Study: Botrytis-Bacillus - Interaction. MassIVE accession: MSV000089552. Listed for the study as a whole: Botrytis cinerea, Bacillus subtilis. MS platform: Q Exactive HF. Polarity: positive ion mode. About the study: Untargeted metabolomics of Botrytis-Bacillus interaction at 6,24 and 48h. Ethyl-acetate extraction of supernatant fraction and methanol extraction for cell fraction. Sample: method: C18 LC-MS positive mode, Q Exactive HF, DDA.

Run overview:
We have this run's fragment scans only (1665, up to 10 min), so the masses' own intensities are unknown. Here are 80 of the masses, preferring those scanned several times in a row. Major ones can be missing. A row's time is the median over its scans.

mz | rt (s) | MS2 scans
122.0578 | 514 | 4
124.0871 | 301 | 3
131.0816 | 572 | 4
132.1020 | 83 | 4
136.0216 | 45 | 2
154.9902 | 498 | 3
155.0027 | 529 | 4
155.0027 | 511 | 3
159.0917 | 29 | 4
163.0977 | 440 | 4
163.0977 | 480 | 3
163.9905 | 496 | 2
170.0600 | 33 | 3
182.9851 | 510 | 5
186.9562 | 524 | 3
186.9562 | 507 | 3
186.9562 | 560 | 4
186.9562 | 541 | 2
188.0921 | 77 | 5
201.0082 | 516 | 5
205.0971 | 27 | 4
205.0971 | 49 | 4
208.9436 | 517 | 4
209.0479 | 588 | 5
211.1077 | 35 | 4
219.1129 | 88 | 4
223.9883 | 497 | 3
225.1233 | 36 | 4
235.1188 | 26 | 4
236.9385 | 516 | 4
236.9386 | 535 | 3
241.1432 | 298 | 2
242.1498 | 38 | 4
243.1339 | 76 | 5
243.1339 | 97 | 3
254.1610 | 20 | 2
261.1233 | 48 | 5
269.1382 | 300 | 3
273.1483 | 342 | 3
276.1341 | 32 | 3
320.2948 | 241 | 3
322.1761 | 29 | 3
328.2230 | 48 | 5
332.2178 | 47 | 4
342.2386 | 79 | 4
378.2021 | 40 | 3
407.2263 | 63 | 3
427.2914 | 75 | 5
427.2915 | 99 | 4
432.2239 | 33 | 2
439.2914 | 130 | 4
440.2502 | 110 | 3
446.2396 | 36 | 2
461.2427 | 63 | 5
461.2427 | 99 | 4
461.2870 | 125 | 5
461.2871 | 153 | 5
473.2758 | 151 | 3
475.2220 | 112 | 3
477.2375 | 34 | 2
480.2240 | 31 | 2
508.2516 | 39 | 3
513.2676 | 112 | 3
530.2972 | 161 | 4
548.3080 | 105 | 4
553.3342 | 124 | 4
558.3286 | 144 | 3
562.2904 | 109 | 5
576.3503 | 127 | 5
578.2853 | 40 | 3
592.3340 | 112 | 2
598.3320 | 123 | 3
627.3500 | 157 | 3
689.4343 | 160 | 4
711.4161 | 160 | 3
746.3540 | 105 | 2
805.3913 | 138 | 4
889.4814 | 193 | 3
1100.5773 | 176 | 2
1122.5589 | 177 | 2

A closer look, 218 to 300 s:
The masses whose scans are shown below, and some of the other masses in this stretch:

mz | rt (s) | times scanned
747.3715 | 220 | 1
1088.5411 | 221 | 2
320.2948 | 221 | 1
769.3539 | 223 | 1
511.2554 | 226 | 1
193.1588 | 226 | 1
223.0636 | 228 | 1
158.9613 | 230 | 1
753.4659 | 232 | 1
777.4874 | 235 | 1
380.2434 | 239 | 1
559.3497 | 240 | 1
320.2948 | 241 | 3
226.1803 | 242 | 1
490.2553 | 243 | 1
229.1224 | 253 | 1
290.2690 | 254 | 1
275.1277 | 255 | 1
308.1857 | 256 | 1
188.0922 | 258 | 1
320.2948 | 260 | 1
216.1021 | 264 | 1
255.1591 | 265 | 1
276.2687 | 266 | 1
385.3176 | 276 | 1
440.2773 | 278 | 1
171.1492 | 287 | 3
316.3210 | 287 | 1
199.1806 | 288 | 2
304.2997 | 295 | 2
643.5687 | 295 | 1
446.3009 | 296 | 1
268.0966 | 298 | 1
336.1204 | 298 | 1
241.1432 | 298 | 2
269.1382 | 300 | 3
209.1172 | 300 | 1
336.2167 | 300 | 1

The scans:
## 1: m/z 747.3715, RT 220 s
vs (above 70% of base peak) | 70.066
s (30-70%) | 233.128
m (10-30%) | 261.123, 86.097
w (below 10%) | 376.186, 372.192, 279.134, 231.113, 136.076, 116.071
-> Composition C39H51N6O9+; not identified further. Likely class: Polypeptides.
Peak assignments: 70.066 C4H8N+; 86.097 C5H12N+; 116.071 C5H10NO2+; 136.076 C8H10NO+; 233.128 C13H17N2O2+; 261.123 C14H17N2O3+

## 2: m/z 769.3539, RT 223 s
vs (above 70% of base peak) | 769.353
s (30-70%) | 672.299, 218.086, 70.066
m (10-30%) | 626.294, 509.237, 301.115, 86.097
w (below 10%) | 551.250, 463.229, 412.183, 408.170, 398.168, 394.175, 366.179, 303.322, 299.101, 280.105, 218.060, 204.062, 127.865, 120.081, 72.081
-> Ion C39H50N6NaO9+, likely [M+Na]+ of C39H50N6O9; structure open.
Peak assignments: 70.066 C4H8N+; 72.081 C4H10N+; 86.097 C5H12N+; 120.081 C8H10N+; 204.062 C6H10N3O5+; 218.060 C15H8NO+; 280.105 C11H14N5O4+; 366.179 C19H25N3NaO3+; 394.175 C20H25N3NaO4+; 412.183 C17H26N5O7+; 626.294 C33H41N5NaO6+; 769.353 C39H50N6NaO9+ precursor

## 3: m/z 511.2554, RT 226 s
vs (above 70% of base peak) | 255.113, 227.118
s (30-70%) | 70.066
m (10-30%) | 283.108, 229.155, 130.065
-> Ion C27H35N4O6+, likely [M+H]+ of C27H34N4O6; structure open.
Peak assignments: 70.066 C4H8N+; 130.065 C9H8N+; 227.118 C14H15N2O+; 229.155 C11H21N2O3+; 255.113 C15H15N2O2+; 283.108 C16H15N2O3+

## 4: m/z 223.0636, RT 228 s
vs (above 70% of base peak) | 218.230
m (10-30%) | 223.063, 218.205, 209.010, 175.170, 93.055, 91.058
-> Reads as siloxane background ion. This scan alone may not settle the call.

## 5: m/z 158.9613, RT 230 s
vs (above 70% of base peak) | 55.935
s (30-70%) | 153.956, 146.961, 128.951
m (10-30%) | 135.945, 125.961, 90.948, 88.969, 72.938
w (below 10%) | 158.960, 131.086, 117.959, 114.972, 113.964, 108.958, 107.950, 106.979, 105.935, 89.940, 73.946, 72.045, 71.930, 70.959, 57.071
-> Reads as inorganic or metal-containing ion.

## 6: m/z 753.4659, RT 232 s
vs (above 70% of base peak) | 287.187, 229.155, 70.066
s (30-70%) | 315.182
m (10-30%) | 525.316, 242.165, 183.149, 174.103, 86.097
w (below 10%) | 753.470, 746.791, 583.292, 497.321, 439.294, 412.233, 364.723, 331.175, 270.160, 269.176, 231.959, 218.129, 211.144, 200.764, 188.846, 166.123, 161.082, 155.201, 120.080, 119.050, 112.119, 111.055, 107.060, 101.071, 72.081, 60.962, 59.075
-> Best ion formula, uncertain: C39H61N8O7+.
Peak assignments: 70.066 C4H8N+; 72.081 C4H10N+; 86.097 C5H12N+; 107.060 C6H7N2+; 111.055 C5H7N2O+; 174.103 C10H12N3+; 183.149 C10H19N2O+; 211.144 C11H19N2O2+; 218.129 C12H16N3O+; 229.155 C11H21N2O3+; 242.165 C15H20N3+; 315.182 C17H23N4O2+; 331.175 C16H27O7+; 525.316 C23H41N8O6+; 753.470 C39H61N8O7+ precursor

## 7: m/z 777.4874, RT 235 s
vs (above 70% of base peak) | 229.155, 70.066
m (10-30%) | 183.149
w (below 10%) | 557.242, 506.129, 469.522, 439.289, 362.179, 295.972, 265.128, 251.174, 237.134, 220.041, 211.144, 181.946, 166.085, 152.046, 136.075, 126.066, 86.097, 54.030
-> By mass alone: 152.046 C6H6N3O2+, 86.097 C5H12N+. Formula: undetermined. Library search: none.

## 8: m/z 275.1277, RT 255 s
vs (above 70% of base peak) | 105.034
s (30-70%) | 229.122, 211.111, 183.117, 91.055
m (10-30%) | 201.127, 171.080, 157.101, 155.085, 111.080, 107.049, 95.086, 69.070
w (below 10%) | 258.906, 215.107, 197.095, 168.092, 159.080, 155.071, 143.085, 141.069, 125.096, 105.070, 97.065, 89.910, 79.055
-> Composition C16H19O4+; not identified further.
Peak assignments: 69.070 C5H9+; 79.055 C6H7+; 91.055 C7H7+; 95.086 C7H11+; 97.065 C6H9O+; 105.034 C7H5O+; 105.070 C8H9+; 107.049 C7H7O+; 111.080 C7H11O+; 125.096 C8H13O+; 141.069 C11H9+; 143.085 C11H11+; 155.071 C8H11O3+; 155.085 C12H11+; 157.101 C12H13+; 159.080 C11H11O+; 171.080 C12H11O+; 183.117 C14H15+ (loss of C2H4O4); 201.127 C14H17O+ (loss of C2H2O3); 211.111 C15H15O+ (loss of CH2O2 + H2O); 215.107 C14H15O2+ (loss of C2H4O2); 229.122 C15H17O2+ (loss of CH2O2)

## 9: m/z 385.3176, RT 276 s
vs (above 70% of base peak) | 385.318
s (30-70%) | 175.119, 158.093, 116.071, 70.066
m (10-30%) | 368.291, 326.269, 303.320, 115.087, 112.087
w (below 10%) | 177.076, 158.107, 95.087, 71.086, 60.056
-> Putatively C14:0 N-Acyl Arginine (C20H40N4O3, [M+H]+): CCCCCCCCCCCCCC(=O)NC(CCCN=C(N)N)C(=O)O Chain isomers are possible.
Peak assignments: 70.066 C4H8N+; 112.087 C5H10N3+; 115.087 C5H11N2O+; 116.071 C5H10NO2+; 158.093 C6H12N3O2+; 175.119 C6H15N4O2+; 326.269 C19H36NO3+ (loss of CH5N3); 368.291 C20H38N3O3+ (loss of NH3); 385.318 C20H41N4O3+ precursor

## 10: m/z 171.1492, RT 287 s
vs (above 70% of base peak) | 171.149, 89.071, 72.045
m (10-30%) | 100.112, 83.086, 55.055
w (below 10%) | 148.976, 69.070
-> Ion C9H19N2O+, likely [M+H]+ of C9H18N2O; structure open.
Structure candidates for C9H18N2O [M+H]+, most likely first: 3-Cyclohexyl-1,1-dimethylurea, CN(C)C(=O)NC1CCCCC1 (0.28); none of these (0.72)
Peak assignments: 55.055 C4H7+; 72.045 C3H6NO+ (loss of C6H13N); 83.086 C6H11+ (loss of C3H8N2O); 89.071 C3H9N2O+ (loss of C6H10); 100.112 C6H14N+ (loss of C3H5NO); 171.149 C9H19N2O+ precursor

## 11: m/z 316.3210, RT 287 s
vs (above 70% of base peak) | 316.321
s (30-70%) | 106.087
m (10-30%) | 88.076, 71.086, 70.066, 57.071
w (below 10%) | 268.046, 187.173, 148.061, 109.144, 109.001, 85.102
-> Composition C19H42NO2+; not identified further.
Peak assignments: 57.071 C4H9+; 71.086 C5H11+; 85.102 C6H13+; 316.321 C19H42NO2+ precursor

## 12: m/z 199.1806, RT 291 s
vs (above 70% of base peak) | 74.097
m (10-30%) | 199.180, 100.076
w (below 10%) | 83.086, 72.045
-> Ion C11H23N2O+, likely [M+H]+ of C11H22N2O; structure open.
Structure candidates for C11H22N2O [M+H]+, most likely first: 3-cyclohexyl-1,1-diethylurea, CCN(CC)C(=O)NC1CCCCC1 (0.20); none of these (0.80)
Peak assignments: 72.045 C3H6NO+; 74.097 C4H12N+; 83.086 C6H11+; 100.076 C5H10NO+ (loss of C6H13N); 199.180 C11H23N2O+ precursor

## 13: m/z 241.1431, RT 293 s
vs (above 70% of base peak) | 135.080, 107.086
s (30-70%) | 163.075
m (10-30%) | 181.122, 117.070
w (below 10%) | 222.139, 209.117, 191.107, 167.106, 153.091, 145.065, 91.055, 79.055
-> Ion C13H21O4+, likely [M+H]+ of C13H20O4; structure open.
Peak assignments: 79.055 C6H7+; 107.086 C8H11+; 117.070 C9H9+; 135.080 C9H11O+; 163.075 C10H11O2+; 167.106 C10H15O2+ (loss of C3H6O2); 181.122 C11H17O2+ (loss of C2H4O2)

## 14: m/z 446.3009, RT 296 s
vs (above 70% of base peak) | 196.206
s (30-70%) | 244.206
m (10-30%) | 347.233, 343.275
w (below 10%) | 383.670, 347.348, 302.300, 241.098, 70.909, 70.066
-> Formula candidates: C25H40N3O4+, score 0.75. Top candidate: [M+H]+ of C25H39N3O4. Assuming C25H40N3O4+: assigned ions: 347.233 C20H31N2O3+, 343.275 C22H35N2O+, 244.206 C17H26N+, 241.098 C14H13N2O2+, 196.206 C13H26N+, 70.066 C4H8N+. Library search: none.

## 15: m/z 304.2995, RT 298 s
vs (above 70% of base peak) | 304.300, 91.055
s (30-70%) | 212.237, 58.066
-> Benzododecinium, CCCCCCCCCCCC[N+](C)(C)Cc1ccccc1 or a close isomer (C21H38N, [M]+). Likely class: Benzene and substituted derivatives.
Peak assignments: 58.066 C3H8N+; 91.055 C7H7+; 212.237 C14H30N+ (loss of C7H8); 304.300 C21H38N+ precursor

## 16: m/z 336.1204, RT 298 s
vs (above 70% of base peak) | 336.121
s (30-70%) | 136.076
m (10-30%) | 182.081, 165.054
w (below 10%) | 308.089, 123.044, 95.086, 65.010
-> Likely Coumarin 314, CCOC(=O)c1cc2cc3c4c(c2oc1=O)CCCN4CCC3 (C18H19NO4, [M+Na]+). Another ion of the same compound would help confirm this.
Peak assignments: 95.086 C7H11+; 123.044 C7H7O2+; 136.076 C8H10NO+; 165.054 C9H9O3+; 182.081 C9H12NO3+; 308.089 C16H15NNaO4+ (loss of C2H4); 336.121 C18H19NNaO4+ precursor

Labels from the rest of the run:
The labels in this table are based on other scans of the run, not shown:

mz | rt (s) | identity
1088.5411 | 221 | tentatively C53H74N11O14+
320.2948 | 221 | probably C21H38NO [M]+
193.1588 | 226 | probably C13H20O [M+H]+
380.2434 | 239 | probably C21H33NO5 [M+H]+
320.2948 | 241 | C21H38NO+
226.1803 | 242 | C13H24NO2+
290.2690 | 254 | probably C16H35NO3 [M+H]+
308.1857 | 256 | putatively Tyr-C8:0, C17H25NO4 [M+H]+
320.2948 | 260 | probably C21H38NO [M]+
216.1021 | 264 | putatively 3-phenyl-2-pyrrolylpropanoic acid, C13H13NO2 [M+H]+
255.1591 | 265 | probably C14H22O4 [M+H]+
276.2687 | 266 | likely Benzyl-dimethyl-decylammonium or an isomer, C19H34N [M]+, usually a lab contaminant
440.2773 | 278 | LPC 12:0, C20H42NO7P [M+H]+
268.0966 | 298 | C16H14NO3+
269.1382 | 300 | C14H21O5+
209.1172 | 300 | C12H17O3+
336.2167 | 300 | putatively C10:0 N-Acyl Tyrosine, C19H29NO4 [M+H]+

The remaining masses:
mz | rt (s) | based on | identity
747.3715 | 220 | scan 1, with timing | probably [M+H]+ of the molecule that gives 769.3539 (C39H50N6O9)
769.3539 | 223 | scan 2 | probably C39H50N6O9 [M+Na]+
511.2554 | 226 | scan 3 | probably C27H34N4O6 [M+H]+
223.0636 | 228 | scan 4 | probably a siloxane background ion
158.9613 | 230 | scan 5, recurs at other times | probably an inorganic or metal-containing ion (perhaps background, or a peak's tail)
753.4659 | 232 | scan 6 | tentatively C39H61N8O7+
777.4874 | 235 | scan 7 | no label
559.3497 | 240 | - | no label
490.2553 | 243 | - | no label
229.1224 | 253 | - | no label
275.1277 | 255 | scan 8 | C16H19O4+
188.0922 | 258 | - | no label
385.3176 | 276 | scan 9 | putatively C14:0 N-Acyl Arginine or an isomer, C20H40N4O3 [M+H]+
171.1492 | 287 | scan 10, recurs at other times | probably C9H18N2O [M+H]+ (perhaps background, or a peak's tail)
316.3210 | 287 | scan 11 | C19H42NO2+
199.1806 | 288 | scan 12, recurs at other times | probably C11H22N2O [M+H]+ (perhaps background, or a peak's tail)
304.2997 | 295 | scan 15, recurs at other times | Benzododecinium or an isomer, C21H38N [M]+, usually a lab contaminant (perhaps background, or a peak's tail)
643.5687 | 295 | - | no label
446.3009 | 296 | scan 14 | no label
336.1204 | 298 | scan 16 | likely Coumarin 314, C18H19NO4 [M+Na]+, usually a lab contaminant
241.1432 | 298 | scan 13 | probably C13H20O4 [M+H]+

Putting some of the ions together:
- At 223 s, 2 masses probably come from one molecule, C39H50N6O9: 769.3539 [M+Na]+ and 747.3715 [M+H]+.